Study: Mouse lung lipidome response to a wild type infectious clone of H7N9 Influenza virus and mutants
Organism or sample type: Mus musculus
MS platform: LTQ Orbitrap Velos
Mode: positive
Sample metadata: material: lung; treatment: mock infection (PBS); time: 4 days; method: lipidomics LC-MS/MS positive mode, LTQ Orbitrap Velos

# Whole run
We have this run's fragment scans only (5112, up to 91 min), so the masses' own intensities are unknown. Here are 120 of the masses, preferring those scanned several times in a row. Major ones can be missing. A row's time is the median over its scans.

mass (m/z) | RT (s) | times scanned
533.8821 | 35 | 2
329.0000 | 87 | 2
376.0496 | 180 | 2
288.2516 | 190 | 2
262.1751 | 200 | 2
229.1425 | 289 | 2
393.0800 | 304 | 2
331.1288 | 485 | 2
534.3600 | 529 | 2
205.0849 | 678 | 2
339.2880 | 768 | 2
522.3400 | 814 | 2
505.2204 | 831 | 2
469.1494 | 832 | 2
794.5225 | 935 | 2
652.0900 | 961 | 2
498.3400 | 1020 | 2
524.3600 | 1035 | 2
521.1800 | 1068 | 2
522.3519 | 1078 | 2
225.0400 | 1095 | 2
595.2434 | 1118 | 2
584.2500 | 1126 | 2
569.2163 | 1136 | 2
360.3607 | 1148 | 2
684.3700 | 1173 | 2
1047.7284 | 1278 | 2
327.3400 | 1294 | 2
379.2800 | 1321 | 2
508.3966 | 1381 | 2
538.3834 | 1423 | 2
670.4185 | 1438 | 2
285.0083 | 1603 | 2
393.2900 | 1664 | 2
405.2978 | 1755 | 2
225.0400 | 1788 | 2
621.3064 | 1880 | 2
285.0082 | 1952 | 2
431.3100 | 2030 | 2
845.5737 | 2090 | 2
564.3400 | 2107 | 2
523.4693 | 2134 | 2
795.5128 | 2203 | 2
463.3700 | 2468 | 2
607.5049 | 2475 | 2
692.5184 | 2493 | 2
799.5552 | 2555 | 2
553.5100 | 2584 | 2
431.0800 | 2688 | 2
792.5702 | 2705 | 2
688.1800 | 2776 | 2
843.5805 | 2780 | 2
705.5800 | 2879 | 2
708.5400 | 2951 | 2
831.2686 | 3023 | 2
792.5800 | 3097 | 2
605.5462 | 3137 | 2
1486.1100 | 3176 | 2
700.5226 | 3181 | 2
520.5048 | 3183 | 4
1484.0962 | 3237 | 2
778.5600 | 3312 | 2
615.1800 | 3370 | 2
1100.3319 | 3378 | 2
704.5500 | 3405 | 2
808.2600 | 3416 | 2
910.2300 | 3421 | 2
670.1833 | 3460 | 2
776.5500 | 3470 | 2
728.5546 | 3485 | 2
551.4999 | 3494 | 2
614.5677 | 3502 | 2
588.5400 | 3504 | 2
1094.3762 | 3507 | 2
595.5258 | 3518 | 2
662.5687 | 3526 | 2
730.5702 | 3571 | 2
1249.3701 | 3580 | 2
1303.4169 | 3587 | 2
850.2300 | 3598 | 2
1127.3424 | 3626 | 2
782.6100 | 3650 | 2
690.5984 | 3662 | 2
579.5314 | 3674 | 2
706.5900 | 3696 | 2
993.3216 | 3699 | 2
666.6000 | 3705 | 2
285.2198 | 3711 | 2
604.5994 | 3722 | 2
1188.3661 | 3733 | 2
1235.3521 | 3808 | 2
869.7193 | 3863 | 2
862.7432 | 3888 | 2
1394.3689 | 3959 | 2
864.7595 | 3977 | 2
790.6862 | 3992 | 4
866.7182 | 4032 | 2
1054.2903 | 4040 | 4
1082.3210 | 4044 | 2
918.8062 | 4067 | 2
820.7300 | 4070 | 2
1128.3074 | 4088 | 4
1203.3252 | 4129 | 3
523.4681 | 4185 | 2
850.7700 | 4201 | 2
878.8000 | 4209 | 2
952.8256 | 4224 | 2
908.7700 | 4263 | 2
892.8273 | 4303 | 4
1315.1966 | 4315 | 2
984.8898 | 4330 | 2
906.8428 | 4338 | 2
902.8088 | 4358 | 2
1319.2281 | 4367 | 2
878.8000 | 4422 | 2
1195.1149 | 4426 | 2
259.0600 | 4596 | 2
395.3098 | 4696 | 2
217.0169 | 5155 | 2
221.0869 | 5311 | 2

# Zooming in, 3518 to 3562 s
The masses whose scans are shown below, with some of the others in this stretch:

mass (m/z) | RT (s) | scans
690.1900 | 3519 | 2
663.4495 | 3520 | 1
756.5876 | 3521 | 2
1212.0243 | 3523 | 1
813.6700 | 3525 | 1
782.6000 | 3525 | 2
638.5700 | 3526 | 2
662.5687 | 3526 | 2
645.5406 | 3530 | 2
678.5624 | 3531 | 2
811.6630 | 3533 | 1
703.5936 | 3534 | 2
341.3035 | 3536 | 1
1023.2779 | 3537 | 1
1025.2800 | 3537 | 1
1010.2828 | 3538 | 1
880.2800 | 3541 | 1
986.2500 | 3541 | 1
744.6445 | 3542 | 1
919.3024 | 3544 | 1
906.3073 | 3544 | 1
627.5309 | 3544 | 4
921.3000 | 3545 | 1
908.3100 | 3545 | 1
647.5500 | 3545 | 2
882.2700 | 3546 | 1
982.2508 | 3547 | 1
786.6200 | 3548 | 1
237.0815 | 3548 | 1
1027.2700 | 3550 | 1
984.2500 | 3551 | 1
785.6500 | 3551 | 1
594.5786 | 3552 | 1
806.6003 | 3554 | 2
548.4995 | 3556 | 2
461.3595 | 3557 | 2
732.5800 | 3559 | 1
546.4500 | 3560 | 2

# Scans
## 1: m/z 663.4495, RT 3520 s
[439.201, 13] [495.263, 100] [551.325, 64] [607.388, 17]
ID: Likely Tris(2,4-di-tert-butylphenyl)phosphate, CC(C)(C)c1ccc(OP(=O)(Oc2ccc(C(C)(C)C)cc2C(C)(C)C)Oc2ccc(C(C)(C)C)cc2C(C)(C)C)c(C(C)(C)C)c1 (C42H63O4P, [M+H]+).
Possible structures for C42H63O4P [M+H]+ (probability):
Tris(2,4-di-tert-butylphenyl)phosphate, CC(C)(C)c1ccc(OP(=O)(Oc2ccc(C(C)(C)C)cc2C(C)(C)C)Oc2ccc(C(C)(C)C)cc2C(C)(C)C)c(C(C)(C)C)c1: 0.80
tris(3,5-ditert-butylphenyl) phosphate, CC(C)(C)c1cc(OP(=O)(Oc2cc(C(C)(C)C)cc(C(C)(C)C)c2)Oc2cc(C(C)(C)C)cc(C(C)(C)C)c2)cc(C(C)(C)C)c1: 0.04
not listed: 0.16
Peak assignments:
607.388 = C38H56O4P+ (loss of C4H8)
551.325 = C34H48O4P+ (loss of C8H16)
495.263 = C30H40O4P+ (loss of C12H24)
439.201 = C26H32O4P+

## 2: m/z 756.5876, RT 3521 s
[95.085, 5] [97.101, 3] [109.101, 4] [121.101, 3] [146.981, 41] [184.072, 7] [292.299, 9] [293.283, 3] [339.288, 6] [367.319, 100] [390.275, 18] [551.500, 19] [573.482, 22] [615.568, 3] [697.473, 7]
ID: Ion formula C43H83NO7P+; adduct and structure open.
Peak assignments:
573.482 = C37H65O4+
551.500 = C35H67O4+
390.275 = C20H41NO4P+
367.319 = C23H43O3+
339.288 = C21H39O3+
292.299 = C20H38N+
184.072 = C5H15NO4P+
109.101 = C8H13+
95.085 = C7H11+

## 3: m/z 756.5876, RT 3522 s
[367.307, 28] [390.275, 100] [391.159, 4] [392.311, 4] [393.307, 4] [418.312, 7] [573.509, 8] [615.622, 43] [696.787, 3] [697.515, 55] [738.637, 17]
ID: Ion formula C43H83NO7P+; adduct and structure open. Class: Glycerophospholipids. This scan alone may not settle the call.
Peak assignments:
697.515 = C40H74O7P+ (loss of C3H9N)
390.275 = C20H41NO4P+

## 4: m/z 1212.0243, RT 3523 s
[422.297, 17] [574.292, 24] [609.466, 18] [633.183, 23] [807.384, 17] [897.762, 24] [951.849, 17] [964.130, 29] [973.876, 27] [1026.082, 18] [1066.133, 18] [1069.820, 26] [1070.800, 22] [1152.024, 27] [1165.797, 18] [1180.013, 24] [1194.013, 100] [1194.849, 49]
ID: Ion formula probably C74H140NaO10+. This ion alone may not settle the call.

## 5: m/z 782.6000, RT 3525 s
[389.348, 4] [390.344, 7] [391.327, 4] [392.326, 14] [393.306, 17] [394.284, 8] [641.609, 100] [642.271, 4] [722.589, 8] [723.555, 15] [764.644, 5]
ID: Ion formula probably C45H85NO7P+. This scan alone may not settle the call.
Peak assignments:
723.555 = C42H78NO6P+•
641.609 = C43H79NO2+•
392.326 = C21H47NO3P+

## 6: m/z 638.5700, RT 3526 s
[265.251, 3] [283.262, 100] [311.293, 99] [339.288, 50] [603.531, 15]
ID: [M+NH4]+ of DG 18:1_18:1, C39H72O5 (rule-based lipid annotation). Chain lengths come from the fragments; sn-positions and double-bond positions are open.
Peak assignments:
603.531 = C39H71O4+ (loss of H2O + NH3)
339.288 = C21H39O3+
311.293 = C20H39O2+
283.262 = C18H35O2+

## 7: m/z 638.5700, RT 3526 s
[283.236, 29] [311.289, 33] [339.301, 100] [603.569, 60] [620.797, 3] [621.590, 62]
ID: Ion formula C39H76NO5+; adduct and structure open. This scan alone may not settle the call. Much of the strong signal is not assigned to this ion.

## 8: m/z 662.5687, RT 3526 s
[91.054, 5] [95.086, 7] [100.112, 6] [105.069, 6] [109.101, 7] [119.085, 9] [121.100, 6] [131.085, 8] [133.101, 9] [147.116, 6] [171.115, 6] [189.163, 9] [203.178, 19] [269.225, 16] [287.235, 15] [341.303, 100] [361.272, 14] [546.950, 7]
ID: Ion formula C41H76NO5+; adduct and structure open.
Peak assignments:
361.272 = C23H37O3+
341.303 = C21H41O3+
287.235 = C20H31O+
269.225 = C20H29+
203.178 = C15H23+
189.163 = C14H21+
147.116 = C11H15+
133.101 = C10H13+
131.085 = C10H11+
121.100 = C9H13+
119.085 = C9H11+
109.101 = C8H13+
105.069 = C8H9+
95.086 = C7H11+
91.054 = C7H7+

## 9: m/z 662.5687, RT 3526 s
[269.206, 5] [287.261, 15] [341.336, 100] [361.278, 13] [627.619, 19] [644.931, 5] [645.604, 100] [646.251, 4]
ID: Ion formula probably C41H76NO5+. This scan alone may not settle the call. Much of the strong signal is not assigned to this ion.

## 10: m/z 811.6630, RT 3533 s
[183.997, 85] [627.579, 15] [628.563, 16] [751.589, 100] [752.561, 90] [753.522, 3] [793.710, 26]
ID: Ion formula probably C47H92N2O6P+. This scan alone may not settle the call. Much of the strong signal is not assigned to this ion.

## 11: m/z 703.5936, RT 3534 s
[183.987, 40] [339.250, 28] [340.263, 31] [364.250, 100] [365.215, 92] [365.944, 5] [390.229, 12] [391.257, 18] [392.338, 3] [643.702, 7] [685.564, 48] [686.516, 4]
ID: Ion formula probably C43H79N2O5+. This ion alone may not settle the call.
Peak assignments:
685.564 = C43H75NO5+•
391.257 = C22H35N2O4+
364.250 = C24H32N2O+•
340.263 = C23H34NO+
339.250 = C20H35O4+

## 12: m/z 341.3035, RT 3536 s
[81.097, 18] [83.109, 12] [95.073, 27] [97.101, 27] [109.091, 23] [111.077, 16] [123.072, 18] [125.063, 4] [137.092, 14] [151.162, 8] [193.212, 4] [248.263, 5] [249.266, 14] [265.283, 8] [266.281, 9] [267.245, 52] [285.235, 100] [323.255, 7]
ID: Ion formula C21H41O3+; adduct and structure open. This scan alone may not settle the call. Much of the strong signal is not assigned to this ion.

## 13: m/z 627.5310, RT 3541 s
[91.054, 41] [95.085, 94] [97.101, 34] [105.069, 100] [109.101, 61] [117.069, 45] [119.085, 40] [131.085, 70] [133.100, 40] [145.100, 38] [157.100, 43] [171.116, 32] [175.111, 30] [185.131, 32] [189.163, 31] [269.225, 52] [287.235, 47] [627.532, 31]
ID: Ion formula probably C41H71O4+.
Peak assignments:
627.532 = C41H71O4+ (precursor)
287.235 = C20H31O+
269.225 = C20H29+
189.163 = C14H21+
185.131 = C14H17+
175.111 = C12H15O+
171.116 = C13H15+
157.100 = C12H13+
145.100 = C11H13+
133.100 = C10H13+
131.085 = C10H11+
119.085 = C9H11+
117.069 = C9H9+
109.101 = C8H13+
105.069 = C8H9+
97.101 = C7H13+
95.085 = C7H11+
91.054 = C7H7+

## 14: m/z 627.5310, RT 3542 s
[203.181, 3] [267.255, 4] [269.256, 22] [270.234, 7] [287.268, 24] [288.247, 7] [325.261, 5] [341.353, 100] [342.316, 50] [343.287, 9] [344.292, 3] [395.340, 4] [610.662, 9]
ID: Ion formula C41H71O4+; adduct and structure open. This scan alone may not settle the call. Much of the strong signal is not assigned to this ion.

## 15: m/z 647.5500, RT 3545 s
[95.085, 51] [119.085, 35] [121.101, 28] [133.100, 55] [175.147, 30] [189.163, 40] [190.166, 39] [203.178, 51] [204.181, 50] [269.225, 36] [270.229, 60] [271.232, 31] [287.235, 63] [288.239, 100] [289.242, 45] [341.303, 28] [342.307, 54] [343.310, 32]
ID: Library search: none. No confident formula. Low-mass fragments fit 133.100 C10H13+, 121.101 C9H13+, 119.085 C9H11+, 95.085 C7H11+.

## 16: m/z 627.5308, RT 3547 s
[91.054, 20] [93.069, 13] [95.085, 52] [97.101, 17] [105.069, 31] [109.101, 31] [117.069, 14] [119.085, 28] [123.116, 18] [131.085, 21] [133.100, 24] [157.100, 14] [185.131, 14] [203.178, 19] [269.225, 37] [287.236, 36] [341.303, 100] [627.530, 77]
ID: Ion formula probably C41H71O4+.
Peak assignments:
627.530 = C41H71O4+ (precursor)
341.303 = C21H41O3+
287.236 = C20H31O+
269.225 = C20H29+
203.178 = C15H23+
185.131 = C14H17+
157.100 = C12H13+
133.100 = C10H13+
131.085 = C10H11+
123.116 = C9H15+
119.085 = C9H11+
117.069 = C9H9+
109.101 = C8H13+
105.069 = C8H9+
97.101 = C7H13+
95.085 = C7H11+
93.069 = C7H9+
91.054 = C7H7+

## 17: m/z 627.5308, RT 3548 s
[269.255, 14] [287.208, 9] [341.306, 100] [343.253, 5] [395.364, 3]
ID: Ion formula C41H71O4+; adduct and structure open. This scan alone may not settle the call.

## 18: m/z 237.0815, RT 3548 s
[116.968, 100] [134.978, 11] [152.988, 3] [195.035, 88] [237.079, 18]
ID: Likely inorganic or metal-containing ion.

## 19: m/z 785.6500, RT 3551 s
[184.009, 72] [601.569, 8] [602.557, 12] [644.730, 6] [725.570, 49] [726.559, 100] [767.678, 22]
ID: Ion formula probably C45H90N2O6P+. This scan alone may not settle the call. Much of the strong signal is not assigned to this ion.

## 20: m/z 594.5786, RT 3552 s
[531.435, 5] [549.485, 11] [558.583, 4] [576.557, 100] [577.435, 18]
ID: Ion formula probably C38H76NO3+. This scan alone may not settle the call. Much of the strong signal is not assigned to this ion.

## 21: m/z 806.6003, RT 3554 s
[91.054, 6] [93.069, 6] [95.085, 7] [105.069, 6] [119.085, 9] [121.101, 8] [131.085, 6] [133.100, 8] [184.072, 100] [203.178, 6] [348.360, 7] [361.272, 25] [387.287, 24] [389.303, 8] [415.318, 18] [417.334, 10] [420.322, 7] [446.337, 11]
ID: Ion formula probably C47H85NO7P+.
Peak assignments:
446.337 = C24H49NO4P+
420.322 = C22H47NO4P+
417.334 = C27H45O3+
415.318 = C27H43O3+
389.303 = C25H41O3+
387.287 = C25H39O3+
361.272 = C23H37O3+
348.360 = C24H46N+
203.178 = C15H23+
184.072 = C5H15NO4P+
133.100 = C10H13+
131.085 = C10H11+
121.101 = C9H13+
119.085 = C9H11+
105.069 = C8H9+
95.085 = C7H11+
93.069 = C7H9+
91.054 = C7H7+

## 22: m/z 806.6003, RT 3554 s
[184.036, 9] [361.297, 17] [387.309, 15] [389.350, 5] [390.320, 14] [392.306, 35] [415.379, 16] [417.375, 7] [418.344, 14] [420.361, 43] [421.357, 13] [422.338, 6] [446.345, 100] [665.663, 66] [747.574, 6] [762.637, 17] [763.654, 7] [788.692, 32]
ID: Ion formula probably C47H85NO7P+. This scan alone may not settle the call.

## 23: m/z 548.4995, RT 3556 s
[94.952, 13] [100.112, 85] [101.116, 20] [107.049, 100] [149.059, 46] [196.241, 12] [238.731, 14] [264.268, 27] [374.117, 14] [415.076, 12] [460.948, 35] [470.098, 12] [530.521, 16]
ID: Ion formula C35H66NO3+; adduct and structure open. This scan alone may not settle the call.
Peak assignments:
264.268 = C18H34N+
149.059 = C9H9O2+
107.049 = C7H7O+

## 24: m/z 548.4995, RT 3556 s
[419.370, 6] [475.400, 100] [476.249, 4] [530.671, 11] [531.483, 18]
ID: Ion formula C35H66NO3+; adduct and structure open. This scan alone may not settle the call.

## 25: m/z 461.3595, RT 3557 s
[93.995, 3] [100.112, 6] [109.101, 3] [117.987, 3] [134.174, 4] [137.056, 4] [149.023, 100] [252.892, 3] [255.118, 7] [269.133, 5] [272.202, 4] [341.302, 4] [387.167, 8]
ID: Likely formula C29H48O4 ([M+H]+, ion C29H49O4+). Class: Benzene and substituted derivatives.
Possible structures for C29H48O4 [M+H]+ (probability):
1-O-decyl 2-O-undecyl benzene-1,2-dicarboxylate, CCCCCCCCCCCOC(=O)c1ccccc1C(=O)OCCCCCCCCCC: 0.16
2-henicosoxycarbonylbenzoic acid, CCCCCCCCCCCCCCCCCCCCCOC(=O)c1ccccc1C(=O)O: 0.10
2-O-heptan-2-yl 1-O-tetradecyl benzene-1,2-dicarboxylate, CCCCCCCCCCCCCCOC(=O)c1ccccc1C(=O)OC(C)CCCCC: 0.03
not listed: 0.71
Peak assignments:
341.302 = C21H41O3+ (loss of C8H8O)
149.023 = C8H5O3+

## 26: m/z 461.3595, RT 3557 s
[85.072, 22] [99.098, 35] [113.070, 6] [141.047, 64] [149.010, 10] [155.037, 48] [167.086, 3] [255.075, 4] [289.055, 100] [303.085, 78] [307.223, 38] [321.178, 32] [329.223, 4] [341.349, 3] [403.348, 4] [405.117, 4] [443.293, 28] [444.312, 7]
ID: Ion formula C29H49O4+; adduct and structure open. This scan alone may not settle the call. Much of the strong signal is not assigned to this ion.

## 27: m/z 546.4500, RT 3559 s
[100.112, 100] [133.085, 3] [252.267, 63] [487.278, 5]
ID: Ion formula probably C34H60NO4+.
Peak assignments:
252.267 = C17H34N+
100.112 = C6H14N+

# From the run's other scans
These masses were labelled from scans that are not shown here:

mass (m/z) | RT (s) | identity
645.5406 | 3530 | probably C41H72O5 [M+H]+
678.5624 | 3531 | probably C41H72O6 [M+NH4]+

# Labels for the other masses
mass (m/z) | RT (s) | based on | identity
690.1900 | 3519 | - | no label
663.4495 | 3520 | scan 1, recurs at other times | likely Tris(2,4-di-tert-butylphenyl)phosphate, C42H63O4P [M+H]+, usually a lab contaminant (perhaps background, or a peak's tail)
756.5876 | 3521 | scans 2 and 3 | C43H83NO7P+
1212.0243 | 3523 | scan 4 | tentatively C74H140NaO10+
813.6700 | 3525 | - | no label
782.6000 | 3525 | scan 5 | tentatively C45H85NO7P+
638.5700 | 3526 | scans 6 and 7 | DG 18:1_18:1, C39H72O5 [M+NH4]+
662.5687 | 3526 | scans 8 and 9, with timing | probably [M+NH4]+ of the molecule that gives 645.5406 (C41H72O5)
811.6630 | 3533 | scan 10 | tentatively C47H92N2O6P+ (the spectrum may be mixed)
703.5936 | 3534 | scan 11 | tentatively C43H79N2O5+
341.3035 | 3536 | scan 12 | probably C21H41O3+ (the spectrum may be mixed)
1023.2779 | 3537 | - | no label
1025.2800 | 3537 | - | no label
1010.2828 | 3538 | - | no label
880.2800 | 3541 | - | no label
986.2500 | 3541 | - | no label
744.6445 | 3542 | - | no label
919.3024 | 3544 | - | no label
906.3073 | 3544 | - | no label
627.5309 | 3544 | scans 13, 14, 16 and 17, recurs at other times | tentatively C41H71O4+ (perhaps background, or a peak's tail)
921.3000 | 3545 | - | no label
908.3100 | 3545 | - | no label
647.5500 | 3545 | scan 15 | no label
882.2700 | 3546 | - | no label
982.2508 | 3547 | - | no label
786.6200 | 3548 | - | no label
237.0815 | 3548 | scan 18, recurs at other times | probably an inorganic or metal-containing ion (perhaps background, or a peak's tail)
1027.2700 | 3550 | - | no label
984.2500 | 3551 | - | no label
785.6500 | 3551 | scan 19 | tentatively C45H90N2O6P+ (the spectrum may be mixed)
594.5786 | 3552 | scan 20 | tentatively C38H76NO3+ (the spectrum may be mixed)
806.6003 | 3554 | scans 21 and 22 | tentatively C47H85NO7P+
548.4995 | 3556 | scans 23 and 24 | probably C35H66NO3+
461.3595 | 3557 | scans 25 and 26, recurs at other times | probably C29H48O4 [M+H]+ (perhaps background, or a peak's tail)
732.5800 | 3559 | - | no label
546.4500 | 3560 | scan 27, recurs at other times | tentatively C34H60NO4+ (perhaps background, or a peak's tail)

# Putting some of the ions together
- At 3530 s, 2 masses probably come from one molecule, C41H72O5: 645.5406 [M+H]+ and 662.5687 [M+NH4]+.